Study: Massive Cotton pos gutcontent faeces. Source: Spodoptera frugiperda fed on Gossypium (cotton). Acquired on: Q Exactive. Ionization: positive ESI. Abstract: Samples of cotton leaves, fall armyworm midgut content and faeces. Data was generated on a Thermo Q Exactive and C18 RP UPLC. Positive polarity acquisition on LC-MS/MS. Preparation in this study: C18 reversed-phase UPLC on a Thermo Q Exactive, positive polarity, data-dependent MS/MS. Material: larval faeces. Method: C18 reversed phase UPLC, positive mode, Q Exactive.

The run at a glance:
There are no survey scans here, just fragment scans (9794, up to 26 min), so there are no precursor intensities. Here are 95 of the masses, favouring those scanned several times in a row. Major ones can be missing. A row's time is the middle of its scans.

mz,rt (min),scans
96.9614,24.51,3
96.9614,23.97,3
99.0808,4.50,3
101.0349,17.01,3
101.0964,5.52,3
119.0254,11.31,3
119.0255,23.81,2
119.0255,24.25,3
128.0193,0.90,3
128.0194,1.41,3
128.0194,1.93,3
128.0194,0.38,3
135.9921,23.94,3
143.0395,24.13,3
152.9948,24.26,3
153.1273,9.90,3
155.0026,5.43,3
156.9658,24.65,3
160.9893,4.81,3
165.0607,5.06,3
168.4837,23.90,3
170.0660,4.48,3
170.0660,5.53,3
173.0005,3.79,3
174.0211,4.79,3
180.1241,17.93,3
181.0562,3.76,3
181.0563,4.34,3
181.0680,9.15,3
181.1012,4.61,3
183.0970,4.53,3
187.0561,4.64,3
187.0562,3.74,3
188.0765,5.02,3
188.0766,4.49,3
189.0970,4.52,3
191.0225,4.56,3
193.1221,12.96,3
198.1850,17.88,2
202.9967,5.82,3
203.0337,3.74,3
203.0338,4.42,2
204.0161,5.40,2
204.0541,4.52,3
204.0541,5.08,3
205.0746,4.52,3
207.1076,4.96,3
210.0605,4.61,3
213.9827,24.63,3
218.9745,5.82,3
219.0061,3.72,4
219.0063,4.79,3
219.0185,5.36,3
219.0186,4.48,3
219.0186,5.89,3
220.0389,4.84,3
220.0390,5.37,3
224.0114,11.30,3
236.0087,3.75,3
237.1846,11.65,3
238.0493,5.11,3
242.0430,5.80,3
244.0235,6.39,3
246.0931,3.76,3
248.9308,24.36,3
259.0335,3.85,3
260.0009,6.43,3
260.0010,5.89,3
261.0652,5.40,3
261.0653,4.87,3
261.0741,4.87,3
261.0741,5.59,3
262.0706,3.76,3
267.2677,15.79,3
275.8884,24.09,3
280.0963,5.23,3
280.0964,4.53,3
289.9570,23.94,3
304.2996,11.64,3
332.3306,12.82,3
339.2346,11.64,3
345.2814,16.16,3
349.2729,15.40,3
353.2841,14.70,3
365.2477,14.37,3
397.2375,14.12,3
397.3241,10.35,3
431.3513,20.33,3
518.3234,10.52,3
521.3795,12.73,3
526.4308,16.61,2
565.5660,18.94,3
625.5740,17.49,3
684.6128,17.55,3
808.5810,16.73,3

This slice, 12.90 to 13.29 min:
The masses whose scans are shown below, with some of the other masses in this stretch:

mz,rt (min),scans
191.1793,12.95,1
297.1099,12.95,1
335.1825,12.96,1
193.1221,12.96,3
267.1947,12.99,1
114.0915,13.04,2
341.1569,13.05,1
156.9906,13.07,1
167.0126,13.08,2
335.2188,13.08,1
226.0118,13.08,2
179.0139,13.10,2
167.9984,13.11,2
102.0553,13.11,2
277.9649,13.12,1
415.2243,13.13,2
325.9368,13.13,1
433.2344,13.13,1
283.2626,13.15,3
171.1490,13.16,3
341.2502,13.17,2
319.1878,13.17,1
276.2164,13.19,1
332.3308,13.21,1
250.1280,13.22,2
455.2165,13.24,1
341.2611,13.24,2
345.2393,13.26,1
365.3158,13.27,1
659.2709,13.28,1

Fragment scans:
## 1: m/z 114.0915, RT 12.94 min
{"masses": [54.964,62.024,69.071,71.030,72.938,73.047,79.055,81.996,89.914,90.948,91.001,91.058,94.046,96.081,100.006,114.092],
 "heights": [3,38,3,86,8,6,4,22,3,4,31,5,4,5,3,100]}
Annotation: Ion formula probably C6H12NO+. Possibly formed in the source. Some main peaks are unassigned, so the spectrum may be mixed.

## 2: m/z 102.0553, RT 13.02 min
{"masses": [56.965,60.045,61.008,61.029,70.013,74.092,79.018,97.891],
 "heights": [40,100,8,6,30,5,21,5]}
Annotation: The ion is C4H8NO2+. Estimated probability 0.99.
Annotated peaks: m/z 60.045 C2H6NO+ (loss of C2H2O) | m/z 61.029 C2H5O2+ (loss of C2H3N)

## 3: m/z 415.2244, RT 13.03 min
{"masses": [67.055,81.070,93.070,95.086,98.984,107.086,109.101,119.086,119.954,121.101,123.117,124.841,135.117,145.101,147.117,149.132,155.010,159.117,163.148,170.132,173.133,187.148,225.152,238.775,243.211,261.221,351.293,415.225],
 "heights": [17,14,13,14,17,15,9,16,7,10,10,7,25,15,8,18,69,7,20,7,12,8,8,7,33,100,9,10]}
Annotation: Ion formula probably C21H36O6P+. This ion alone may not settle the call. Estimated probability 0.77.
Annotated peaks: m/z 67.055 C5H7+ | m/z 81.070 C6H9+ | m/z 93.070 C7H9+ | m/z 95.086 C7H11+ | m/z 98.984 H4O4P+ | m/z 107.086 C8H11+ | m/z 109.101 C8H13+ | m/z 119.086 C9H11+ | m/z 121.101 C9H13+ | m/z 123.117 C9H15+ | m/z 135.117 C10H15+ | m/z 145.101 C11H13+ | m/z 147.117 C11H15+ | m/z 149.132 C11H17+ | m/z 155.010 C3H8O5P+ | m/z 159.117 C12H15+ | m/z 163.148 C12H19+ | m/z 173.133 C13H17+ | m/z 187.148 C14H19+ | m/z 243.211 C18H27+ | m/z 261.221 C18H29O+ | m/z 415.225 C21H36O6P+ (precursor)

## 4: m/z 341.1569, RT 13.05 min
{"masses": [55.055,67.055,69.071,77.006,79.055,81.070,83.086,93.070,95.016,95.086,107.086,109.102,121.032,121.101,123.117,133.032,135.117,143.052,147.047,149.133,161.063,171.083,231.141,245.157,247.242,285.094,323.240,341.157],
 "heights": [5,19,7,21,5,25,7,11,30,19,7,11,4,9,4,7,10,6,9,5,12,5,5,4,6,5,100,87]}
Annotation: Ion formula probably C15H26NaO7+. This spectrum alone may not be enough to confirm it.

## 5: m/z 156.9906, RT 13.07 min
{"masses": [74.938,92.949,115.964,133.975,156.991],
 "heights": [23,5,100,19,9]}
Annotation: Reads as inorganic or metal-containing ion. Estimated probability 0.80.

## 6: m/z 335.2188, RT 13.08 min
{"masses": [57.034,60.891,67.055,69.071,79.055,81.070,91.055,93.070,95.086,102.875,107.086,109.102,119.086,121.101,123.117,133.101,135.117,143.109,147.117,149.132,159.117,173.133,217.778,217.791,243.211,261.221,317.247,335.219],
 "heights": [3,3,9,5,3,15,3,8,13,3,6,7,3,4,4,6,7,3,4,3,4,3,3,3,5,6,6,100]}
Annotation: C18H32NaO4+; most likely C18H32O4 as [M+Na]+. No structure assigned. Estimated probability 0.73.
Annotated peaks: m/z 57.034 C3H5O+ | m/z 67.055 C5H7+ | m/z 69.071 C5H9+ | m/z 79.055 C6H7+ | m/z 81.070 C6H9+ | m/z 91.055 C7H7+ | m/z 93.070 C7H9+ | m/z 95.086 C7H11+ | m/z 107.086 C8H11+ | m/z 109.102 C8H13+ | m/z 119.086 C9H11+ | m/z 121.101 C9H13+ | m/z 123.117 C9H15+ | m/z 133.101 C10H13+ | m/z 135.117 C10H15+ | m/z 147.117 C11H15+ | m/z 149.132 C11H17+ | m/z 159.117 C12H15+ | m/z 173.133 C13H17+ | m/z 243.211 C18H27+ | m/z 261.221 C18H29O+ | m/z 335.219 C18H32NaO4+ (precursor)

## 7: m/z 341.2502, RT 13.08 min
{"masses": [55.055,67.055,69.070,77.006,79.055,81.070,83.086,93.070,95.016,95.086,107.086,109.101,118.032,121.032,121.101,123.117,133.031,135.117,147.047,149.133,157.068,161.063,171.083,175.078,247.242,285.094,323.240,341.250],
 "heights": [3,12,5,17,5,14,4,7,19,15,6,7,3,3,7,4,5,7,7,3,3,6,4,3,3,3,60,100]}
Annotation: Losses from the precursor: H2O to 323.240. By mass alone: 149.133 C11H17+, 135.117 C10H15+, 123.117 C9H15+, 121.101 C9H13+, 109.101 C8H13+, 107.086 C8H11+, 95.086 C7H11+, 93.070 C7H9+, 83.086 C6H11+, 81.070 C6H9+, 79.055 C6H7+, 69.070 C5H9+, 67.055 C5H7+.

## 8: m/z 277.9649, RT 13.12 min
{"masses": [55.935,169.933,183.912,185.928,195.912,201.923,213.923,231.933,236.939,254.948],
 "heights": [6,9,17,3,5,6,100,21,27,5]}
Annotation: Reads as inorganic or metal-containing ion. Estimated probability 0.80.

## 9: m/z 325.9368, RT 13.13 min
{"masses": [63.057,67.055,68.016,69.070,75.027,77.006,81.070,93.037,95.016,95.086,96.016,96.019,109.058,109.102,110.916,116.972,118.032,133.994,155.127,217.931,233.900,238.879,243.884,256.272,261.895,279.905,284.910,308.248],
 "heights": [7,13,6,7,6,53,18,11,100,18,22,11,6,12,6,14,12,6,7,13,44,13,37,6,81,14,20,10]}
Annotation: Reads as inorganic or metal-containing ion. This scan alone may not settle the call. Estimated probability 0.78.

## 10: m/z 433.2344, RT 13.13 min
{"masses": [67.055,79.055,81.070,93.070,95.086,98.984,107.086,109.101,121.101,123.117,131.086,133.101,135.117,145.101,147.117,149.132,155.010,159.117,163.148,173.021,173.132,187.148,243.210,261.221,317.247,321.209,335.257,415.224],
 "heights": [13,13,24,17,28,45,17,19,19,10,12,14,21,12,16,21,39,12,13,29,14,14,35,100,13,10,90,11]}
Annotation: The ion is C21H38O7P+. Estimated probability 1.00.
Annotated peaks: m/z 67.055 C5H7+ | m/z 79.055 C6H7+ | m/z 81.070 C6H9+ | m/z 93.070 C7H9+ | m/z 95.086 C7H11+ | m/z 98.984 H4O4P+ | m/z 107.086 C8H11+ | m/z 109.101 C8H13+ | m/z 121.101 C9H13+ | m/z 123.117 C9H15+ | m/z 131.086 C10H11+ | m/z 133.101 C10H13+ | m/z 135.117 C10H15+ | m/z 145.101 C11H13+ | m/z 147.117 C11H15+ | m/z 149.132 C11H17+ | m/z 155.010 C3H8O5P+ | m/z 159.117 C12H15+ | m/z 163.148 C12H19+ | m/z 173.021 C3H10O6P+ | m/z 173.132 C13H17+ | m/z 187.148 C14H19+

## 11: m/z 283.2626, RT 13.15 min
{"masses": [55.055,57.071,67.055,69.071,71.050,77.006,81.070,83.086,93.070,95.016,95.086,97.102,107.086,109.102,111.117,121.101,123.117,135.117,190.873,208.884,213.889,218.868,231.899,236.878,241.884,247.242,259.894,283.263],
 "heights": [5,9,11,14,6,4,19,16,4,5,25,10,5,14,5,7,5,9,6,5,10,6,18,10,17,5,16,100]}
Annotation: C18H35O2+; most likely C18H34O2 as [M+H]+. No structure assigned. Estimated probability 0.71.
Annotated peaks: m/z 55.055 C4H7+ | m/z 57.071 C4H9+ | m/z 67.055 C5H7+ | m/z 69.071 C5H9+ | m/z 71.050 C4H7O+ | m/z 81.070 C6H9+ | m/z 83.086 C6H11+ | m/z 93.070 C7H9+ | m/z 95.086 C7H11+ | m/z 97.102 C7H13+ | m/z 107.086 C8H11+ | m/z 109.102 C8H13+ | m/z 111.117 C8H15+ | m/z 121.101 C9H13+ | m/z 123.117 C9H15+ | m/z 135.117 C10H15+ | m/z 247.242 C18H31+ (loss of 2 H2O) | m/z 283.263 C18H35O2+ (precursor)

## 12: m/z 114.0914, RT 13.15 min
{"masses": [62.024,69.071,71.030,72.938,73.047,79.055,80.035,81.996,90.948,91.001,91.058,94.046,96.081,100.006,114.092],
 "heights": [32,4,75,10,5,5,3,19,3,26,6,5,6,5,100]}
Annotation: Ion formula probably C6H12NO+. Possibly formed in the source. Some main peaks are unassigned, so the spectrum may be mixed.

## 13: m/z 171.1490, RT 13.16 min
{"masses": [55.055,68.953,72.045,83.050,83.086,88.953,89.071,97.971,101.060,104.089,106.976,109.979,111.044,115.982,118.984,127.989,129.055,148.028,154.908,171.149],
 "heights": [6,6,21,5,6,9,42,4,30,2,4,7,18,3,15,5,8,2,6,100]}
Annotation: The ion is C9H19N2O+. This scan alone may not settle the call.

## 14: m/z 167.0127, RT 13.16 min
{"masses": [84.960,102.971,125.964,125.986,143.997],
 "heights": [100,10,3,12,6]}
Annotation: Reads as inorganic or metal-containing ion. Estimated probability 0.80.

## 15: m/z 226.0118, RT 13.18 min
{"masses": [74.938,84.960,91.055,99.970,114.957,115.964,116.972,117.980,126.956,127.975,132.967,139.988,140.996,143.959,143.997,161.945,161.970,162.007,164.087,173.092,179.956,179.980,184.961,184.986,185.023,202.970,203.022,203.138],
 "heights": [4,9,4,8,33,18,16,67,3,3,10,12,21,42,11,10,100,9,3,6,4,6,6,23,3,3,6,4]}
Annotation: Reads as inorganic or metal-containing ion. Estimated probability 0.80.

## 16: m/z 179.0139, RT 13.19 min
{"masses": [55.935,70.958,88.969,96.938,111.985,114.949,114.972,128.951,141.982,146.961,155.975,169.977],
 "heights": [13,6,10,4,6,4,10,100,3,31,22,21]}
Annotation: Reads as inorganic or metal-containing ion. Estimated probability 0.80.

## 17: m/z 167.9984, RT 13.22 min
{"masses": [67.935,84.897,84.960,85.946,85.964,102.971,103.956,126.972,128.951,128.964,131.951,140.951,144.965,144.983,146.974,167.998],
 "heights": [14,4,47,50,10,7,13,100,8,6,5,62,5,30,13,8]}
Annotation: Reads as inorganic or metal-containing ion. Estimated probability 0.80.

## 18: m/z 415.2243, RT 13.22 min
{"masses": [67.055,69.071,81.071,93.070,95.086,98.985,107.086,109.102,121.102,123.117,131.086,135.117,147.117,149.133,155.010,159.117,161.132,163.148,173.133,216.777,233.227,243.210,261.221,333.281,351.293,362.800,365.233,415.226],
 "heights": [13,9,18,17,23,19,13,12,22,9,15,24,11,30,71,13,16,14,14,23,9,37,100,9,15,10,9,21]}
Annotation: Ion formula probably C21H36O6P+. This ion alone may not settle the call. Estimated probability 0.76.
Annotated peaks: m/z 67.055 C5H7+ | m/z 69.071 C5H9+ | m/z 81.071 C6H9+ | m/z 93.070 C7H9+ | m/z 95.086 C7H11+ | m/z 98.985 H4O4P+ | m/z 107.086 C8H11+ | m/z 109.102 C8H13+ | m/z 121.102 C9H13+ | m/z 123.117 C9H15+ | m/z 131.086 C10H11+ | m/z 135.117 C10H15+ | m/z 147.117 C11H15+ | m/z 149.133 C11H17+ | m/z 155.010 C3H8O5P+ | m/z 159.117 C12H15+ | m/z 161.132 C12H17+ | m/z 163.148 C12H19+ | m/z 173.133 C13H17+ | m/z 233.227 C17H29+ | m/z 243.210 C18H27+ | m/z 261.221 C18H29O+ | m/z 415.226 C21H36O6P+ (precursor)

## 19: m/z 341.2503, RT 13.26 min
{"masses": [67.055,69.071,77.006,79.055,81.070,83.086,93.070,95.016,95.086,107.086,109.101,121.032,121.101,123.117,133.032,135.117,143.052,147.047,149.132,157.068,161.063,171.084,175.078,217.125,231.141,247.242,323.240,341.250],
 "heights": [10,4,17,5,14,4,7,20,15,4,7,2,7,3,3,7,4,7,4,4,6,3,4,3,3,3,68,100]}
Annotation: Ion formula probably C20H37O2S+. This scan alone may not settle the call. Estimated probability 0.72.
Annotated peaks: m/z 67.055 C5H7+ | m/z 69.071 C5H9+ | m/z 77.006 C2H5OS+ | m/z 79.055 C6H7+ | m/z 81.070 C6H9+ | m/z 83.086 C6H11+ | m/z 93.070 C7H9+ | m/z 95.016 C2H7O2S+ | m/z 95.086 C7H11+ | m/z 107.086 C8H11+ | m/z 109.101 C8H13+ | m/z 121.101 C9H13+ | m/z 123.117 C9H15+ | m/z 133.032 C5H9O2S+ | m/z 135.117 C10H15+ | m/z 147.047 C6H11O2S+ | m/z 149.132 C11H17+ | m/z 157.068 C8H13OS+ | m/z 161.063 C7H13O2S+ | m/z 171.084 C9H15OS+ | m/z 175.078 C8H15O2S+ | m/z 217.125 C11H21O2S+ | m/z 341.250 C20H37O2S+ (precursor)

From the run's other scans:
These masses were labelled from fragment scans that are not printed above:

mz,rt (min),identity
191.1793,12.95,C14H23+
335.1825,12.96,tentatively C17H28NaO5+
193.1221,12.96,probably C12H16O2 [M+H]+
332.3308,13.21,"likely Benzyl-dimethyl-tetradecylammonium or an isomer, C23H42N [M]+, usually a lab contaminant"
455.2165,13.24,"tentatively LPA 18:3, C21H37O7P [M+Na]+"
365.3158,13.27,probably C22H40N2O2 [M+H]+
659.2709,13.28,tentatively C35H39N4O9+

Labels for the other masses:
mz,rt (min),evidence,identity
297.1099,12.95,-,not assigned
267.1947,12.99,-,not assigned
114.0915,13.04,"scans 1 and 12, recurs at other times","tentatively C6H12NO+ (the spectrum may be mixed) (perhaps background, or a peak's tail)"
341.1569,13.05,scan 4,tentatively C15H26NaO7+
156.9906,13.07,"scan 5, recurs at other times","probably an inorganic or metal-containing ion (perhaps background, or a peak's tail)"
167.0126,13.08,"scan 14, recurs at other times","probably an inorganic or metal-containing ion (perhaps background, or a peak's tail)"
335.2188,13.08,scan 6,probably C18H32O4 [M+Na]+
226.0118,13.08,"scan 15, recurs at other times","probably an inorganic or metal-containing ion (perhaps background, or a peak's tail)"
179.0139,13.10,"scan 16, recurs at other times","probably an inorganic or metal-containing ion (perhaps background, or a peak's tail)"
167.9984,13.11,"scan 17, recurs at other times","probably an inorganic or metal-containing ion (perhaps background, or a peak's tail)"
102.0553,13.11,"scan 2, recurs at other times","C4H8NO2+ (perhaps background, or a peak's tail)"
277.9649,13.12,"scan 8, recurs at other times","probably an inorganic or metal-containing ion (perhaps background, or a peak's tail)"
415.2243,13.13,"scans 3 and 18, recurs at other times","tentatively C21H36O6P+ (perhaps background, or a peak's tail)"
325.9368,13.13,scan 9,probably an inorganic or metal-containing ion
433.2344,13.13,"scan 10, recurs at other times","C21H38O7P+ (perhaps background, or a peak's tail)"
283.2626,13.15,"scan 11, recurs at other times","probably C18H34O2 [M+H]+ (perhaps background, or a peak's tail)"
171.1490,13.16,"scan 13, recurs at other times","probably C9H19N2O+ (perhaps background, or a peak's tail)"
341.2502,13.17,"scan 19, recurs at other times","tentatively C20H37O2S+ (perhaps background, or a peak's tail)"
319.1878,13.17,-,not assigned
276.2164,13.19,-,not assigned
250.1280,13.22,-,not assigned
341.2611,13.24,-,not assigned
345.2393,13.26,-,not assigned